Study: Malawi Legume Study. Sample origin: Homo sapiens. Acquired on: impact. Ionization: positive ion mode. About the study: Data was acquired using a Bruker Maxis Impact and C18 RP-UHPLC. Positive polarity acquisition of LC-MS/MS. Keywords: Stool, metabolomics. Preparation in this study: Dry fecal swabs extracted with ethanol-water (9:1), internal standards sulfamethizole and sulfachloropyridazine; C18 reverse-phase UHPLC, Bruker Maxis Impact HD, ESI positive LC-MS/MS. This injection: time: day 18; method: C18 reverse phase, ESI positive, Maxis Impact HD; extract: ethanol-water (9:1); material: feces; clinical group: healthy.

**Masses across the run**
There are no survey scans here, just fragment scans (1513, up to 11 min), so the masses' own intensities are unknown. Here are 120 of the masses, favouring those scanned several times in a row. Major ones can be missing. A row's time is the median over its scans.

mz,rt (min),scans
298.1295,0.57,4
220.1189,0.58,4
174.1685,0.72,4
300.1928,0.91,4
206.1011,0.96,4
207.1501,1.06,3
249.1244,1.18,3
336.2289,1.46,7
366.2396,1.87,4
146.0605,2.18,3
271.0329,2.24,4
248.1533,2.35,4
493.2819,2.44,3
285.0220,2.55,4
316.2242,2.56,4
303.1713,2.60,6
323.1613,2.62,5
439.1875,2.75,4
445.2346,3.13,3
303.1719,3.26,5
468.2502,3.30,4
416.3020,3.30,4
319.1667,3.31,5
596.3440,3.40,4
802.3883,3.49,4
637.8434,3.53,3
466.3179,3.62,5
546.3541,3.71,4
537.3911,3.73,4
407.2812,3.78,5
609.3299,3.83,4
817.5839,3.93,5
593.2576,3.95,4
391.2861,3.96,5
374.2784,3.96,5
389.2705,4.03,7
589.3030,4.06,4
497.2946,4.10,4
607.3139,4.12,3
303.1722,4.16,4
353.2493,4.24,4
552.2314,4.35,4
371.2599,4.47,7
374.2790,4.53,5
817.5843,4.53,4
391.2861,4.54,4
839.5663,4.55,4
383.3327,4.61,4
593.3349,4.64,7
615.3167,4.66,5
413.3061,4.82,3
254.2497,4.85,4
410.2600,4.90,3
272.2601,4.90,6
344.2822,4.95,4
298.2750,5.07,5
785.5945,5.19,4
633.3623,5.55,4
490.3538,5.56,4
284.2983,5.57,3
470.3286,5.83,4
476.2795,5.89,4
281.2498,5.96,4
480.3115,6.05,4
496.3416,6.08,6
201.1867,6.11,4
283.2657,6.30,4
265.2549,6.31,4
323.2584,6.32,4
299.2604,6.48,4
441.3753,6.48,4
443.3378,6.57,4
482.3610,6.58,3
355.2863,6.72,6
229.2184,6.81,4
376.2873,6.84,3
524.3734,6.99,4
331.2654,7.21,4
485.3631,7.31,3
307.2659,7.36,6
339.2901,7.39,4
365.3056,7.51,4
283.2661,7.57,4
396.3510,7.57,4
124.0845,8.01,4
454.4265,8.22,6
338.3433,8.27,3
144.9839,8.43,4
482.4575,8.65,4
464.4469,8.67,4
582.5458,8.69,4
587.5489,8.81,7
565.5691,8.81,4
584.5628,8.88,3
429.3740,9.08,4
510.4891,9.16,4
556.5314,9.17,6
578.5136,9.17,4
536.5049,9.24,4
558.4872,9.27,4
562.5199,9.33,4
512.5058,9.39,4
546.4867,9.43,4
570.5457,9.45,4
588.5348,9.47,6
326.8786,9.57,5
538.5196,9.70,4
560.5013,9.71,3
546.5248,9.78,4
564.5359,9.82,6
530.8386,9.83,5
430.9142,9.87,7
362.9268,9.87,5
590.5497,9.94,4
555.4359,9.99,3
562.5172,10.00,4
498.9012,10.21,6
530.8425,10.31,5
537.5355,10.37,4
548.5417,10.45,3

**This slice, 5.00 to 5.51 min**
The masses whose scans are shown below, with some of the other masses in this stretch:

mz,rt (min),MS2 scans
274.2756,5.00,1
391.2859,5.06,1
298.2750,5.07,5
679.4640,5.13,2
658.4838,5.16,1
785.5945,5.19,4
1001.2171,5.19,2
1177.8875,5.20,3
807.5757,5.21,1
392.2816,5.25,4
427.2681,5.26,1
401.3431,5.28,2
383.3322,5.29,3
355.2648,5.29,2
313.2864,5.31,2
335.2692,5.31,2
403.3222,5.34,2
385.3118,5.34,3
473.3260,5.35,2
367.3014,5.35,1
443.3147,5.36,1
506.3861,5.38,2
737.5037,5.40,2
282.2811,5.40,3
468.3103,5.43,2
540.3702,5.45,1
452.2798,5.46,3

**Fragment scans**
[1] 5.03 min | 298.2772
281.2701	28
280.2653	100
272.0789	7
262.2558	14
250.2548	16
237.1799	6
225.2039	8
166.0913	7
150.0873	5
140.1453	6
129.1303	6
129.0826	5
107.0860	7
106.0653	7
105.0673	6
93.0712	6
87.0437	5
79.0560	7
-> Tentative composition C18H36NO2+.
Peak assignments:
  280.2653 = C18H34NO+
  262.2558 = C18H32N+
  250.2548 = C17H32N+
  140.1453 = C9H18N+
  107.0860 = C8H11+
  106.0653 = C7H8N+
  93.0712 = C7H9+
  87.0437 = C4H7O2+
  79.0560 = C6H7+

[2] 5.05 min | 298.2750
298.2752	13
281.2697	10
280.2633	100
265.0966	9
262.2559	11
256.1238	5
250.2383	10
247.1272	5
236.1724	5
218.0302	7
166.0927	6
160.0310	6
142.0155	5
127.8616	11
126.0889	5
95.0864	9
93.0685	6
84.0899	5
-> Ion C18H36NO2+, likely [M+H]+ of C18H35NO2; structure open.
Peak assignments:
  298.2752 = C18H36NO2+ (precursor)
  280.2633 = C18H34NO+
  262.2559 = C18H32N+
  95.0864 = C7H11+

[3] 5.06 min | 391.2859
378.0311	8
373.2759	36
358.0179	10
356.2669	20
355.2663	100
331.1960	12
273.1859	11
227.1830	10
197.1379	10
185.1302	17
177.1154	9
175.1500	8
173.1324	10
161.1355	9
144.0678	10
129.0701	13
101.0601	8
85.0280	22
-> Composition C24H39O4+; not identified further.
Peak assignments:
  373.2759 = C24H37O3+
  355.2663 = C24H35O2+
  273.1859 = C18H25O2+
  175.1500 = C13H19+
  173.1324 = C13H17+
  129.0701 = C10H9+
  101.0601 = C5H9O2+
  85.0280 = C4H5O2+

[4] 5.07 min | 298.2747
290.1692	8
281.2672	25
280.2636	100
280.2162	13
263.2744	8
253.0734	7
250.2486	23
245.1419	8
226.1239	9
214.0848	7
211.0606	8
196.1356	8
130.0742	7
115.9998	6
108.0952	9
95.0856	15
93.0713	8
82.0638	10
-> Composition C18H36NO2+; not identified further.
Peak assignments:
  280.2636 = C18H34NO+
  95.0856 = C7H11+
  93.0713 = C7H9+

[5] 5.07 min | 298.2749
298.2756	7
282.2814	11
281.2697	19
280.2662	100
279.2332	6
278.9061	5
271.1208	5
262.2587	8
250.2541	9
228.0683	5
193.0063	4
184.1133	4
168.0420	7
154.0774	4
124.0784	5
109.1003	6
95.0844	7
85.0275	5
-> Ion C18H36NO2+, likely [M+H]+ of C18H35NO2; structure open.
Peak assignments:
  298.2756 = C18H36NO2+ (precursor)
  280.2662 = C18H34NO+
  250.2541 = C17H32N+
  109.1003 = C8H13+
  85.0275 = C4H5O2+

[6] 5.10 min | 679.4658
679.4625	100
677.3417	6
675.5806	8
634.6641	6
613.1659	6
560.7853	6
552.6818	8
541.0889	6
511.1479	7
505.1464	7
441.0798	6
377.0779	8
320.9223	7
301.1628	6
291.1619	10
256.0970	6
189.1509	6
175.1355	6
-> Tentative composition C33H68NaO12+. This ion alone may not settle the call.

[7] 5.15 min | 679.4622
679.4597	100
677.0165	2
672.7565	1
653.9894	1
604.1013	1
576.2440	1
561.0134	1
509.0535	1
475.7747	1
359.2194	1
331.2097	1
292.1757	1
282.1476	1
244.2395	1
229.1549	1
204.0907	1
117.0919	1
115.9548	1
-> Tentative composition C33H68NaO12+. This ion alone may not settle the call.

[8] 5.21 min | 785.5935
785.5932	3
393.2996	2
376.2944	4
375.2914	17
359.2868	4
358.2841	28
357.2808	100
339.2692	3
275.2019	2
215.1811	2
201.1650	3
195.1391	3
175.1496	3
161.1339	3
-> Composition C48H81O8+; not identified further. Likely class: Steroids and steroid derivatives.
Peak assignments:
  785.5932 = C48H81O8+ (precursor)
  375.2914 = C24H39O3+
  357.2808 = C24H37O2+

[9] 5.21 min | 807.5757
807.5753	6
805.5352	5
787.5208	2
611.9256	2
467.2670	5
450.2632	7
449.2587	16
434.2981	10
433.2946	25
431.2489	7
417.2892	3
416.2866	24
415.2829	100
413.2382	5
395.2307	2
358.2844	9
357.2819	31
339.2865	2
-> Composition C48H80NaO8+; not identified further. Likely class: Steroids and steroid derivatives.
Peak assignments:
  807.5753 = C48H80NaO8+ (precursor)
  449.2587 = C25H37O7+
  431.2489 = C25H35O6+
  413.2382 = C25H33O5+
  357.2819 = C24H37O2+

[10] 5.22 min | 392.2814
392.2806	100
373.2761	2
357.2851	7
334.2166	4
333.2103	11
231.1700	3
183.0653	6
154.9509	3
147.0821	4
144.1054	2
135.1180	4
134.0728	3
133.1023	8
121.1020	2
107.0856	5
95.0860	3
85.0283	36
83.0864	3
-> Tentative composition C23H38NO4+. Likely class: Fatty Acyls.
Peak assignments:
  392.2806 = C23H38NO4+ (precursor)
  333.2103 = C20H29O4+
  183.0653 = C9H11O4+
  147.0821 = C10H11O+
  135.1180 = C10H15+
  133.1023 = C10H13+
  121.1020 = C9H13+
  107.0856 = C8H11+
  95.0860 = C7H11+
  85.0283 = C4H5O2+
  83.0864 = C6H11+

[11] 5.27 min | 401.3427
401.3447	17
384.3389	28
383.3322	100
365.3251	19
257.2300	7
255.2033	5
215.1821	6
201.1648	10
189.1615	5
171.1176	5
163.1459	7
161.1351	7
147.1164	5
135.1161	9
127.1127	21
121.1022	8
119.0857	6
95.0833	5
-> Composition C27H45O2+; not identified further. Likely class: Steroids and steroid derivatives.
Peak assignments:
  401.3447 = C27H45O2+ (precursor)
  383.3322 = C27H43O+
  365.3251 = C27H41+
  257.2300 = C19H29+
  215.1821 = C16H23+
  201.1648 = C15H21+
  171.1176 = C13H15+
  147.1164 = C11H15+
  135.1161 = C10H15+
  127.1127 = C8H15O+
  121.1022 = C9H13+
  119.0857 = C9H11+

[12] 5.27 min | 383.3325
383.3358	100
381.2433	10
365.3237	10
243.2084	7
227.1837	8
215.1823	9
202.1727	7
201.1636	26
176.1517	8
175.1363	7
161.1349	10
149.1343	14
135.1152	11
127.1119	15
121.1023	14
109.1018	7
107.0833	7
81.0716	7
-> Tentative composition C27H43O+.

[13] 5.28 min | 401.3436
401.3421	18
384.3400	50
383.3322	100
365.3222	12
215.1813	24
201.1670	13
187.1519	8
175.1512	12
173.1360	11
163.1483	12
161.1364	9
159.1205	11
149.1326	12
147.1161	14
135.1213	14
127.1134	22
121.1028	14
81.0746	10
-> Tentatively 24-oxocholesterol (LMST01010133), CC(C)C(=O)CCC(C)C1CCC2C3CC=C4CC(O)CCC4(C)C3CCC12C or a related isomer (C27H44O2, [M+H]+). Likely class: Steroids and steroid derivatives.
Peak assignments:
  401.3421 = C27H45O2+ (precursor)
  383.3322 = C27H43O+
  365.3222 = C27H41+
  215.1813 = C16H23+
  163.1483 = C12H19+
  149.1326 = C11H17+
  147.1161 = C11H15+
  127.1134 = C8H15O+
  121.1028 = C9H13+
Ranked candidates for C27H44O2 [M+H]+:
  24-oxocholesterol (LMST01010133), CC(C)C(=O)CCC(C)C1CCC2C3CC=C4CC(O)CCC4(C)C3CCC12C, p=26%
  not listed, p=74%

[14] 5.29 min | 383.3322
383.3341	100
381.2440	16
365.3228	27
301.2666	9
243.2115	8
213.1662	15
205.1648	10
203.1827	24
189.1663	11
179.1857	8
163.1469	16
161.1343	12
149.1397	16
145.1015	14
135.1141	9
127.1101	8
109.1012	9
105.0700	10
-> Tentative composition C27H43O+.

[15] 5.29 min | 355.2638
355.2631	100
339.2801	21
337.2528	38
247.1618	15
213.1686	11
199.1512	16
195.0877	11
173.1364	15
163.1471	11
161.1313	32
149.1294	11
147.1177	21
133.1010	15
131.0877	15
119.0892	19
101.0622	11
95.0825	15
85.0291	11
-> Tentative composition C24H35O2+.

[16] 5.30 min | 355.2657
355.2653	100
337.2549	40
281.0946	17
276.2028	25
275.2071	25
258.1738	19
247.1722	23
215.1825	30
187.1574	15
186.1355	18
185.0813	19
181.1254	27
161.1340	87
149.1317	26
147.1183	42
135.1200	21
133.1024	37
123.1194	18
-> Tentative composition C24H35O2+.

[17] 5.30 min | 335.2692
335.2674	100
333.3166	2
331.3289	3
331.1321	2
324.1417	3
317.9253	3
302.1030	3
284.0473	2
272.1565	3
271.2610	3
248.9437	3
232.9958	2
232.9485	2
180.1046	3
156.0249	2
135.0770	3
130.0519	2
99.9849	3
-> Composition C18H36N2NaO2+; not identified further. This ion alone may not settle the call.

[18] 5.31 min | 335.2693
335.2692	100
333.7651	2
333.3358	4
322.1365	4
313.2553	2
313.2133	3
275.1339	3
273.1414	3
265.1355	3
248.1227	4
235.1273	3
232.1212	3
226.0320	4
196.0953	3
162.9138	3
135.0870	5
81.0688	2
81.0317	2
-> Composition C18H36N2NaO2+; not identified further. This ion alone may not settle the call.

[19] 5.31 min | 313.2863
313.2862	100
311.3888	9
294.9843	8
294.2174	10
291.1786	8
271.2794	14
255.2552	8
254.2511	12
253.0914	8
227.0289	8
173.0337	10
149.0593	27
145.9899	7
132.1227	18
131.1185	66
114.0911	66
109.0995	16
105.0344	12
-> Tentative composition C18H37N2O2+.
Peak assignments:
  254.2511 = C16H32NO+
  131.1185 = C6H15N2O+
  114.0911 = C6H12NO+
  105.0344 = C7H5O+
Ranked candidates for C18H36N2O2 [M+H]+:
  CCCCCCCCCCCC(=O)NCCCCNC(C)=O (in silico), p=11%
  N-(6-amino-6-oxohexyl)dodecanamide, CCCCCCCCCCCC(=O)NCCCCCC(N)=O, p=7%
  not listed, p=82%

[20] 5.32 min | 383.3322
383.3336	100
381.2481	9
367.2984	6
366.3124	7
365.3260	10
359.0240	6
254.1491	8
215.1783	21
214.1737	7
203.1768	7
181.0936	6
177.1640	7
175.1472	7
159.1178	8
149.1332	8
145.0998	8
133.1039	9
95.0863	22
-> Tentative composition C27H43O+.

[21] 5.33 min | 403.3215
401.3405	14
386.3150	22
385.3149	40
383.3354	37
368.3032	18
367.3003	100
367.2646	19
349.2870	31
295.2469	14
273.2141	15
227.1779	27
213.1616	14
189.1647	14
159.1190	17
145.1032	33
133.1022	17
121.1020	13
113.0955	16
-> Composition C26H43O3+; not identified further. Likely class: Steroids and steroid derivatives.
Peak assignments:
  385.3149 = C26H41O2+
  367.3003 = C26H39O+
  189.1647 = C14H21+
  159.1190 = C12H15+
  145.1032 = C11H13+
  133.1022 = C10H13+
  121.1020 = C9H13+
  113.0955 = C7H13O+

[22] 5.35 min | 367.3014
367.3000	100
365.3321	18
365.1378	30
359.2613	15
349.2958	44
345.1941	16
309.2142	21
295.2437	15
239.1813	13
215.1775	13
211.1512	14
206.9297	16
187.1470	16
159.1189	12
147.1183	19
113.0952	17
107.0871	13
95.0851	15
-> Tentative composition C26H39O+. Possibly formed in the source.

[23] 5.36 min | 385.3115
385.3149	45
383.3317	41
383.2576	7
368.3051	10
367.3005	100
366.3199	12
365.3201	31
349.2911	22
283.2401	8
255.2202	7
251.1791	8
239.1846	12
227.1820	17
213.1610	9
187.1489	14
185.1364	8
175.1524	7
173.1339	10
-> Tentative composition C26H41O2+.
Peak assignments:
  385.3149 = C26H41O2+ (precursor)
  367.3005 = C26H39O+
  349.2911 = C26H37+
  227.1820 = C17H23+
  187.1489 = C14H19+
  173.1339 = C13H17+

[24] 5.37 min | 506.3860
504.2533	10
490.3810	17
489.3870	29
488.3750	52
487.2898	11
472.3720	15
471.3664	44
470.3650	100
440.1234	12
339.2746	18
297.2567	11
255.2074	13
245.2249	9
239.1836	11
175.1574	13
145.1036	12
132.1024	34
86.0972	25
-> Ion C30H52NO5+, likely [M+H]+ of C30H51NO5; structure open. Likely class: Steroids and steroid derivatives.
Peak assignments:
  488.3750 = C30H50NO4+
  470.3650 = C30H48NO3+
  297.2567 = C22H33+
  132.1024 = C6H14NO2+
  86.0972 = C5H12N+
Ranked candidates for C30H51NO5 [M+H]+:
  leucinodeoxycholic acid, CC(C)CC(NC(=O)CCC(C)C1CCC2C3CCC4CC(O)CCC4(C)C3CC(O)C12C)C(=O)O, p=22%
  CC(C)CC(NC(=O)CCC(C)C1CCC2C3CC(O)C4CC(O)CCC4(C)C3CCC12C)C(=O)O (in silico), p=4%
  COC(=O)C(NC(=O)CCC(C)C1CCC2C3C(O)CC4CC(O)CCC4(C)C3CCC12C)C(C)C, p=3%
  not listed, p=71%

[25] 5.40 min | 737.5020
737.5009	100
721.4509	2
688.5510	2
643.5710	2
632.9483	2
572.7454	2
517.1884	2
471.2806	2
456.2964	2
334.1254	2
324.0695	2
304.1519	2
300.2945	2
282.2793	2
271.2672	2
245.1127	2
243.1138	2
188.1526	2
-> Tentative composition C36H74NaO13+. This ion alone may not settle the call.

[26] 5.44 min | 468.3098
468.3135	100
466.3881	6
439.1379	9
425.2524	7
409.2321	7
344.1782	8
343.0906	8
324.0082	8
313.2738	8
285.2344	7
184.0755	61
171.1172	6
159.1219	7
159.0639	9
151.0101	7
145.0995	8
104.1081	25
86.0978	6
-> Tentative composition C22H47NO7P+. Likely class: Glycerophospholipids.
Peak assignments:
  468.3135 = C22H47NO7P+ (precursor)
  313.2738 = C19H37O3+
  171.1172 = C13H15+
  104.1081 = C5H14NO+
  86.0978 = C5H12N+

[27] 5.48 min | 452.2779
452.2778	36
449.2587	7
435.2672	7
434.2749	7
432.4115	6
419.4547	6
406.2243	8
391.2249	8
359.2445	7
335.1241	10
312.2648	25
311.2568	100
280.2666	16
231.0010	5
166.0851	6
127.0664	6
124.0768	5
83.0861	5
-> lysophosphatidylethanolamine; LPE 16:1; C21H42NO7P; [M+H]+. Double-bond position and branching are not determined.
Peak assignments:
  452.2778 = C21H43NO7P+ (precursor)
  391.2249 = C19H36O6P+
  311.2568 = C19H35O3+
  280.2666 = C18H34NO+
  124.0768 = C7H10NO+
  83.0861 = C6H11+

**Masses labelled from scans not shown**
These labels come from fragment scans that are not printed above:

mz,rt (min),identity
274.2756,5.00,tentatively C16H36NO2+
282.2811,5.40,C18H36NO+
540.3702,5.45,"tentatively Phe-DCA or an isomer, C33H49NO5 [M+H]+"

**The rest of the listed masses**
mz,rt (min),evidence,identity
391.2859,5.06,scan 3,C24H39O4+
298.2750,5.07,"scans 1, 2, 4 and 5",probably C18H35NO2 [M+H]+
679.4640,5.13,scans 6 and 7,tentatively C33H68NaO12+
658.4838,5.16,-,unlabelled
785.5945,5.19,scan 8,C48H81O8+
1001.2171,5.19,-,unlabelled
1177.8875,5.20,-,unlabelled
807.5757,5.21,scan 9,C48H80NaO8+
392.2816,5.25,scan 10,tentatively C23H38NO4+
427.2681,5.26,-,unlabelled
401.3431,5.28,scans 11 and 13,"tentatively 24-oxocholesterol (LMST01010133) or an isomer, C27H44O2 [M+H]+"
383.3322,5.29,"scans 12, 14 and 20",tentatively C27H43O+
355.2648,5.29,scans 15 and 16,tentatively C24H35O2+
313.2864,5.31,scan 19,tentatively C18H37N2O2+
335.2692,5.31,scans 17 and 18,probably C18H36N2NaO2+
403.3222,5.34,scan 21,C26H43O3+
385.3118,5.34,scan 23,tentatively C26H41O2+
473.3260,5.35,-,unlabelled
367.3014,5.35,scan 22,tentatively C26H39O+
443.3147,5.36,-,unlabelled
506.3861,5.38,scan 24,probably C30H51NO5 [M+H]+
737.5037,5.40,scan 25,tentatively C36H74NaO13+
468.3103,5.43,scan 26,tentatively C22H47NO7P+
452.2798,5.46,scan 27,"LPE 16:1, C21H42NO7P [M+H]+"